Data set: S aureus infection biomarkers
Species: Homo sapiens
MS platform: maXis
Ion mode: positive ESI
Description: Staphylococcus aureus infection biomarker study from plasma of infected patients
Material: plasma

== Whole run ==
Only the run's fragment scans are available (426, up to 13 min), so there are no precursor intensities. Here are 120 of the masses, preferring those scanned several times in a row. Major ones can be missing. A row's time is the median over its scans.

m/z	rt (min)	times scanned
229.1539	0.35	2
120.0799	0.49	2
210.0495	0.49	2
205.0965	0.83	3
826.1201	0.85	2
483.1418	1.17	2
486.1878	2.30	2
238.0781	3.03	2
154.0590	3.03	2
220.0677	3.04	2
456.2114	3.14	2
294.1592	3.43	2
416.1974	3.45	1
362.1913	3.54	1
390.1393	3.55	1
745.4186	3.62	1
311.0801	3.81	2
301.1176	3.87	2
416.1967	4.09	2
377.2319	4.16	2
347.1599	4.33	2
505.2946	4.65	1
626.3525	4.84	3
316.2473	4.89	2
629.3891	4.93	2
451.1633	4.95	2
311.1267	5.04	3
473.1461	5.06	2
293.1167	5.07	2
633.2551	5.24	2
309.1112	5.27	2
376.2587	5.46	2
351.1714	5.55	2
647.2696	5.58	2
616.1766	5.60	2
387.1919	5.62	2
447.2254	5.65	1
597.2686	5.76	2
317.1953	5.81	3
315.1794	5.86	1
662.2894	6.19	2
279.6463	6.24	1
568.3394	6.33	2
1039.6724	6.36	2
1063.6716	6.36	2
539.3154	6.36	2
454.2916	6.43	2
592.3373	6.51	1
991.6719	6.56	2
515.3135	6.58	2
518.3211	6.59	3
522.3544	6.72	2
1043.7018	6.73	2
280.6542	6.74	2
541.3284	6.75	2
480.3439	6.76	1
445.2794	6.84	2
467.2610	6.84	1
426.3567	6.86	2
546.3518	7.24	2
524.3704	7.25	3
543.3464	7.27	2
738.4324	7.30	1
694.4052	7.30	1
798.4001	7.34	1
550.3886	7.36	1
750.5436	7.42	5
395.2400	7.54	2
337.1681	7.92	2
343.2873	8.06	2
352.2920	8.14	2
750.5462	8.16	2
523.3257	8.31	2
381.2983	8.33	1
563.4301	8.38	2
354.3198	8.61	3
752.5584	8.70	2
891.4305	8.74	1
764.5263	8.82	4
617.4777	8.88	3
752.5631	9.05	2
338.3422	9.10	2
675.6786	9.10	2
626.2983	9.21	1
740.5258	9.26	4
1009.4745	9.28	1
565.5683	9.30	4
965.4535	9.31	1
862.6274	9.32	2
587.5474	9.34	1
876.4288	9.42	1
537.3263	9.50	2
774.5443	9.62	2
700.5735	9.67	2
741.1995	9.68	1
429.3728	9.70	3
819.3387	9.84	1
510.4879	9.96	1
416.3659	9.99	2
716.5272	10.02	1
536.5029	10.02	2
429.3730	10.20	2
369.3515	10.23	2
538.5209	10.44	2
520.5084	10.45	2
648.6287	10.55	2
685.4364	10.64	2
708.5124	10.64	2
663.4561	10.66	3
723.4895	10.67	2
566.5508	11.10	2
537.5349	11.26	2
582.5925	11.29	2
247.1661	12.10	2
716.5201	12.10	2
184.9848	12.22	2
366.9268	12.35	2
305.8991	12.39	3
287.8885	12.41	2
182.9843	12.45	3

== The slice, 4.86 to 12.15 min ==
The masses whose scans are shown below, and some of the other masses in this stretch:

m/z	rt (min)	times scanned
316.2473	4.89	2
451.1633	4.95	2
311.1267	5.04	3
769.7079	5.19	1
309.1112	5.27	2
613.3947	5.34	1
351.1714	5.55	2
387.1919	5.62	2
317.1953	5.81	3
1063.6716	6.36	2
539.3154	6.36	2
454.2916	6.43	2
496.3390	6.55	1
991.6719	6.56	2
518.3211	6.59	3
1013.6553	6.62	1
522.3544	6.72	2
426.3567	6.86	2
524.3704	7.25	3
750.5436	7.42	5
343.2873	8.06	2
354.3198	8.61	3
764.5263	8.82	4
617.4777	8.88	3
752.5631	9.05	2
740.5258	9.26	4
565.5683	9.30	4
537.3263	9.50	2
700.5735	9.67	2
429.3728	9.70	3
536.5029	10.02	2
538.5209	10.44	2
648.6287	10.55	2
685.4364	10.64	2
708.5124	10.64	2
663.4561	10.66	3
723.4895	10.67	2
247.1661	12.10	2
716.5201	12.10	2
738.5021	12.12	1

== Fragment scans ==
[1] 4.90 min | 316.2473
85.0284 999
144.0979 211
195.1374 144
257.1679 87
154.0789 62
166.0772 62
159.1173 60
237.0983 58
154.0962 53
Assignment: Ion formula C17H34NO4+; adduct and structure open.
Peak assignments: 159.1173 = C12H15+; 85.0284 = C4H5O2+

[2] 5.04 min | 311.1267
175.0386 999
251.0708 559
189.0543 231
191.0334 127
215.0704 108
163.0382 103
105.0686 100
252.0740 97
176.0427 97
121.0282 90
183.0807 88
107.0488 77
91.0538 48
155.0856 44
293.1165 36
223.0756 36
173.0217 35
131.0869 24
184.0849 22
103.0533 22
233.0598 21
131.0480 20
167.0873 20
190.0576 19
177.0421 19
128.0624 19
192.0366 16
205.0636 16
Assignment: Ion formula C19H19O4+; adduct and structure open.
Peak assignments: 251.0708 = C16H11O3+ (C3H8O lost); 215.0704 = C13H11O3+ (C6H8O lost); 191.0334 = C10H7O4+ (C9H12 lost); 189.0543 = C11H9O3+ (C8H10O lost); 183.0807 = C13H11O+ (C6H8O3 lost); 175.0386 = C10H7O3+ (C9H12O lost); 163.0382 = C9H7O3+ (C10H12O lost); 155.0856 = C12H11+ (C7H8O4 lost); 121.0282 = C7H5O2+ (C12H14O2 lost); 107.0488 = C7H7O+; 105.0686 = C8H9+; 91.0538 = C7H7+

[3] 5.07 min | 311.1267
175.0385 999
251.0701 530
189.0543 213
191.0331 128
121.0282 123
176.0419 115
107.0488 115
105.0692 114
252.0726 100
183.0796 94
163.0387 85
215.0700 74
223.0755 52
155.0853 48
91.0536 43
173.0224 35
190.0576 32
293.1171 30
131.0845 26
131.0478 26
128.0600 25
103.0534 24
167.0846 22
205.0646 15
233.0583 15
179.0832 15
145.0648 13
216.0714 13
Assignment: Ion formula C19H19O4+; adduct and structure open. Class: Coumarins and derivatives.
Peak assignments: 251.0701 = C16H11O3+ (C3H8O lost); 223.0755 = C15H11O2+ (C4H8O2 lost); 215.0700 = C13H11O3+ (C6H8O lost); 191.0331 = C10H7O4+ (C9H12 lost); 189.0543 = C11H9O3+ (C8H10O lost); 183.0796 = C13H11O+ (C6H8O3 lost); 175.0385 = C10H7O3+ (C9H12O lost); 163.0387 = C9H7O3+ (C10H12O lost); 155.0853 = C12H11+ (C7H8O4 lost); 121.0282 = C7H5O2+ (C12H14O2 lost); 107.0488 = C7H7O+; 105.0692 = C8H9+; 91.0536 = C7H7+

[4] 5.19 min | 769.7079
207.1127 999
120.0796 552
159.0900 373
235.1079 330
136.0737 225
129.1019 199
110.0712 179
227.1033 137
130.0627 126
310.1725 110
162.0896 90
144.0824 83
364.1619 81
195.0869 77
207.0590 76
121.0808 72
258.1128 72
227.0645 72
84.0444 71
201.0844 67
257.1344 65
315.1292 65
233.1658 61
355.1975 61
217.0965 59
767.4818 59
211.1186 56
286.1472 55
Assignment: By mass alone: 84.0444 C4H6NO+.

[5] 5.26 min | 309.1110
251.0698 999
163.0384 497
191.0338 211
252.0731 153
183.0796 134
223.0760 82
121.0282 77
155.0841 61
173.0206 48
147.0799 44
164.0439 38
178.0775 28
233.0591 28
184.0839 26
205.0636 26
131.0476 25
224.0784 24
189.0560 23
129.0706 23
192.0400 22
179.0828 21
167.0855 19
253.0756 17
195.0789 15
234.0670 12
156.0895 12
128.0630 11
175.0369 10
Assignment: Ion C19H17O4+, likely [M+H]+ of C19H16O4; structure open.
Peak assignments: 251.0698 = C16H11O3+ (C3H6O lost); 223.0760 = C15H11O2+ (C4H6O2 lost); 191.0338 = C10H7O4+ (C9H10 lost); 183.0796 = C13H11O+ (C6H6O3 lost); 163.0384 = C9H7O3+ (C10H10O lost); 155.0841 = C12H11+ (C7H6O4 lost); 147.0799 = C10H11O+ (C9H6O3 lost); 121.0282 = C7H5O2+ (C12H12O2 lost)

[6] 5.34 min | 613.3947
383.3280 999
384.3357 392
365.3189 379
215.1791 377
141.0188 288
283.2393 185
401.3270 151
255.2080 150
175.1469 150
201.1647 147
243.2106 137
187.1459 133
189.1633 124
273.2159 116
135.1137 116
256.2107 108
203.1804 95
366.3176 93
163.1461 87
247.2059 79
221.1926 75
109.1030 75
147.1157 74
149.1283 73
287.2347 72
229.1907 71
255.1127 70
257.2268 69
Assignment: Ion C33H57O10+, likely [M+H]+ of C33H56O10; structure open. Class: Steroids and steroid derivatives.
Peak assignments: 401.3270 = C23H45O5+; 383.3280 = C27H43O+; 287.2347 = C20H31O+; 283.2393 = C21H31+; 257.2268 = C19H29+; 255.2080 = C19H27+; 247.2059 = C17H27O+; 243.2106 = C18H27+; 215.1791 = C16H23+; 203.1804 = C15H23+; 201.1647 = C15H21+; 189.1633 = C14H21+; 187.1459 = C14H19+; 175.1469 = C13H19+; 163.1461 = C12H19+; 147.1157 = C11H15+; 141.0188 = C6H5O4+

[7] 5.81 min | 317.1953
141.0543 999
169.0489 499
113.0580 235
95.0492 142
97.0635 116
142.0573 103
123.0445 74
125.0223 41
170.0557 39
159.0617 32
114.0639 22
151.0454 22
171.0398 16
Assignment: Ion C16H29O6+, likely [M+H]+ of C16H28O6; structure open.
Peak assignments: 169.0489 = C8H9O4+; 141.0543 = C7H9O3+ (C9H20O3 lost); 125.0223 = C6H5O3+; 123.0445 = C7H7O2+; 113.0580 = C6H9O2+; 97.0635 = C6H9O+; 95.0492 = C6H7O+

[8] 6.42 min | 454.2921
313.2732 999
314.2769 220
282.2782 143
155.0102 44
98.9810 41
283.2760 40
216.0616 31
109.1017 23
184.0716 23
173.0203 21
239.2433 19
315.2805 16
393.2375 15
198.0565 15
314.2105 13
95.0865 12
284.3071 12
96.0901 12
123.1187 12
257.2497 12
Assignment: Lipid: LPE 16:0 (C21H44NO7P, [M+H]+). Branching and the place of the chain on the backbone are not determined.
Peak assignments: 313.2732 = C19H37O3+ (C2H8NO4P lost); 282.2782 = C18H36NO+ (C3H9O6P lost); 155.0102 = C3H8O5P+

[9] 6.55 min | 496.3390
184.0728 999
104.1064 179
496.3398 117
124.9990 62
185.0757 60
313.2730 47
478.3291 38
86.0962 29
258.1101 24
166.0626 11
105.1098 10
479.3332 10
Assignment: LPC 16:0, C24H50NO7P, [M+H]+; lysophosphatidylcholine by its class-specific fragments. The spectrum gives chain length, not branching or attachment site.
Peak assignments: 496.3398 = C24H51NO7P+ (precursor); 313.2730 = C19H37O3+ (C5H14NO4P lost); 184.0728 = C5H15NO4P+; 124.9990 = C2H6O4P+; 104.1064 = C5H14NO+

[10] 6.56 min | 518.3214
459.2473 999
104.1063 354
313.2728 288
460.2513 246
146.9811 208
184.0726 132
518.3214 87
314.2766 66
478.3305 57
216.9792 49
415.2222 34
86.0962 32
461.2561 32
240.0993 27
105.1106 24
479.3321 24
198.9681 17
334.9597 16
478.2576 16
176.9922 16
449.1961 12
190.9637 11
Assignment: Appears at about the same time as scan 9, and together they fit one molecule, C24H50NO7P, as [M+H]+ there and [M+Na]+ here. Tentative: LPC 16:0 (C24H50NO7P, [M+Na]+).
Peak assignments: 518.3214 = C24H50NNaO7P+ (precursor); 459.2473 = C21H41NaO7P+ (C3H9N lost); 415.2222 = C19H37NaO6P+ (C5H13NO lost); 313.2728 = C19H37O3+; 176.9922 = C3H7NaO5P+; 146.9811 = C2H5NaO4P+; 104.1063 = C5H14NO+; 86.0962 = C5H12N+

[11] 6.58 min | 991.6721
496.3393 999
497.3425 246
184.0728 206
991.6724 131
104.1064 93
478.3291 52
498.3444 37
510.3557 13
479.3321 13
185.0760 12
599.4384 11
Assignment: Appears at about the same time as scan 9, and the two masses fit one molecule, C24H50NO7P, as [M+H]+ there and [2M+H]+ here. That would make the ion C48H101N2O14P2+.
Peak assignments: 991.6724 = C48H101N2O14P2+ (precursor); 184.0728 = C5H15NO4P+; 104.1064 = C5H14NO+

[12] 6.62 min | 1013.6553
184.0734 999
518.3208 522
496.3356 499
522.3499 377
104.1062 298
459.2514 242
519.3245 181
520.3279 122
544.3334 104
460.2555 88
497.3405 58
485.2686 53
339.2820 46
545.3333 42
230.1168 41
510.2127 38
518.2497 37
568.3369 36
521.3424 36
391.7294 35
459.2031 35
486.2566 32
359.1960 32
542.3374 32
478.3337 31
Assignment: Appears at about the same time as scan 9, and the two masses fit one molecule, C24H50NO7P, as [M+H]+ there and [2M+Na]+ here. So this ion is probably C48H100N2NaO14P2+.
Peak assignments: 104.1062 = C5H14NO+

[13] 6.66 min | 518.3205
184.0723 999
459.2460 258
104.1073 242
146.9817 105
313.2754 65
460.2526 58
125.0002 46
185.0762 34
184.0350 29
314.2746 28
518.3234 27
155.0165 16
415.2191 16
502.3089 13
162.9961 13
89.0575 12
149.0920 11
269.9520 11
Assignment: Appears at about the same time as scan 9, and the two masses fit one molecule, C24H50NO7P, as [M+H]+ there and [M+Na]+ here. That would make the ion C24H50NNaO7P+.
Peak assignments: 518.3234 = C24H50NNaO7P+ (precursor); 459.2460 = C21H41NaO7P+ (C3H9N lost); 146.9817 = C2H5NaO4P+; 104.1073 = C5H14NO+

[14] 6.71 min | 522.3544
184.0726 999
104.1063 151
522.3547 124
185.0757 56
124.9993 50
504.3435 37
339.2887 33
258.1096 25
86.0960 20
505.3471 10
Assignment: LPC 18:1, C26H52NO7P, [M+H]+; lysophosphatidylcholine by its class-specific fragments.
Peak assignments: 522.3547 = C26H53NO7P+ (precursor); 184.0726 = C5H15NO4P+; 124.9993 = C2H6O4P+; 104.1063 = C5H14NO+

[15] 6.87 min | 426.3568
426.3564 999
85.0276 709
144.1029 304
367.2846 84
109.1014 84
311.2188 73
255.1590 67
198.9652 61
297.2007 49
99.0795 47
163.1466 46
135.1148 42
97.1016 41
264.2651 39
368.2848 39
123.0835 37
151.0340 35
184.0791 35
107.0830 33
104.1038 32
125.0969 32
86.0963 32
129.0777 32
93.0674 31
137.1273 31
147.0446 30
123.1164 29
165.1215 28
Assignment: Lipid: CAR 18:1 (C25H47NO4, [M+H]+). The chain is known only by its carbons and double bonds.
Peak assignments: 426.3564 = C25H48NO4+ (precursor); 367.2846 = C22H39O4+ (C3H9N lost); 311.2188 = C18H31O4+ (C7H17N lost); 264.2651 = C18H34N+ (C7H14O4 lost); 255.1590 = C14H23O4+ (C11H25N lost); 163.1466 = C12H19+; 147.0446 = C9H7O2+; 144.1029 = C7H14NO2+; 135.1148 = C10H15+; 125.0969 = C8H13O+; 123.1164 = C9H15+; 109.1014 = C8H13+; 99.0795 = C6H11O+; 97.1016 = C7H13+; 86.0963 = C5H12N+; 85.0276 = C4H5O2+

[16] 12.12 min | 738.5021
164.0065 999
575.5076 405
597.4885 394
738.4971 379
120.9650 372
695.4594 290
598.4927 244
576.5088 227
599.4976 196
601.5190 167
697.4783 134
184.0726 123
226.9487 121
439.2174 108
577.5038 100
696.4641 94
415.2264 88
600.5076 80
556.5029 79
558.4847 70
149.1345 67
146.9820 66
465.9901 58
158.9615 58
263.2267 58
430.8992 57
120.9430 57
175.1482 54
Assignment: Ion formula C39H74NNaO8P+; adduct and structure open. Class: Glycerophospholipids.
Peak assignments: 738.4971 = C39H74NNaO8P+ (precursor); 695.4594 = C37H69NaO8P+ (C2H5N lost); 601.5190 = C37H70NaO4+ (C2H4NO4P lost); 599.4976 = C37H68NaO4+ (C2H6NO4P lost); 439.2174 = C21H37NaO6P+; 175.1482 = C13H19+; 164.0065 = C2H8NNaO4P+; 146.9820 = C2H5NaO4P+

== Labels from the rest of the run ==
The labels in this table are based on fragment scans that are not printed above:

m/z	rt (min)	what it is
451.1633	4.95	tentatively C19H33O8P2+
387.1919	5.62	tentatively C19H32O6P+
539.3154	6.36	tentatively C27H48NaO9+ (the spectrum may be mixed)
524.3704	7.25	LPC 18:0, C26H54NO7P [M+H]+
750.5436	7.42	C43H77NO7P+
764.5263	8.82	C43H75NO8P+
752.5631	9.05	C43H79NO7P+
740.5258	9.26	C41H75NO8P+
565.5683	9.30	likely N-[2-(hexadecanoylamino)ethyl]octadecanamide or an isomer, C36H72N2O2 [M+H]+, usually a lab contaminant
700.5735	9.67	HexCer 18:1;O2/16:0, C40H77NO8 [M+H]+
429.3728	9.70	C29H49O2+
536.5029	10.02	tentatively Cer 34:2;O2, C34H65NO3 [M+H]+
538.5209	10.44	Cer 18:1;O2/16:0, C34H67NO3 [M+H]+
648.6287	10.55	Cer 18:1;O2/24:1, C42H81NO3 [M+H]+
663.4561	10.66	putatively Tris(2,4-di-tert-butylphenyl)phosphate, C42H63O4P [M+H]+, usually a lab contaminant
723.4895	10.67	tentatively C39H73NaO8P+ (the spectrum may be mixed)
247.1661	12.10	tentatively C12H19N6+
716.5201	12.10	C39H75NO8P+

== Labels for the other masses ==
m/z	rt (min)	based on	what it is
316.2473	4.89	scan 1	C17H34NO4+
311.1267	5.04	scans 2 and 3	C19H19O4+
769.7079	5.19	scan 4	unknown
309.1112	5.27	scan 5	probably C19H16O4 [M+H]+
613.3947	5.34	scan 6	probably C33H56O10 [M+H]+
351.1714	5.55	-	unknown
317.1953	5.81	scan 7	probably C16H28O6 [M+H]+
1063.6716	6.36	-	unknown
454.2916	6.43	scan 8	LPE 16:0, C21H44NO7P [M+H]+
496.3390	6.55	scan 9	LPC 16:0, C24H50NO7P [M+H]+
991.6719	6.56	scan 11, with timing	probably [2M+H]+ of the molecule that gives 496.3390 (LPC 16:0)
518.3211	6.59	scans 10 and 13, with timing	probably [M+Na]+ of the molecule that gives 496.3390 (LPC 16:0)
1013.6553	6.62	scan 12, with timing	probably [2M+Na]+ of the molecule that gives 496.3390 (LPC 16:0)
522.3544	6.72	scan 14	LPC 18:1, C26H52NO7P [M+H]+
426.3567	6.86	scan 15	CAR 18:1, C25H47NO4 [M+H]+
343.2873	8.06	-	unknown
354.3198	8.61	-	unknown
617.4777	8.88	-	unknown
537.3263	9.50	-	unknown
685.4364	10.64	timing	probably [M+Na]+ of the molecule that gives 663.4561 (putatively Tris(2,4-di-tert-butylphenyl)phosphate), usually a lab contaminant
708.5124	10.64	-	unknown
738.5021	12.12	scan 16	C39H74NNaO8P+

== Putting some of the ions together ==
- At 6.55 min, 4 masses probably come from one molecule, LPC 16:0 (C24H50NO7P): 496.3390 [M+H]+, 518.3211 [M+Na]+, 991.6719 [2M+H]+ and 1013.6553 [2M+Na]+.
- At 10.66 min, 2 masses probably come from one molecule, putatively Tris(2,4-di-tert-butylphenyl)phosphate (C42H63O4P), usually a lab contaminant: 663.4561 [M+H]+ and 685.4364 [M+Na]+.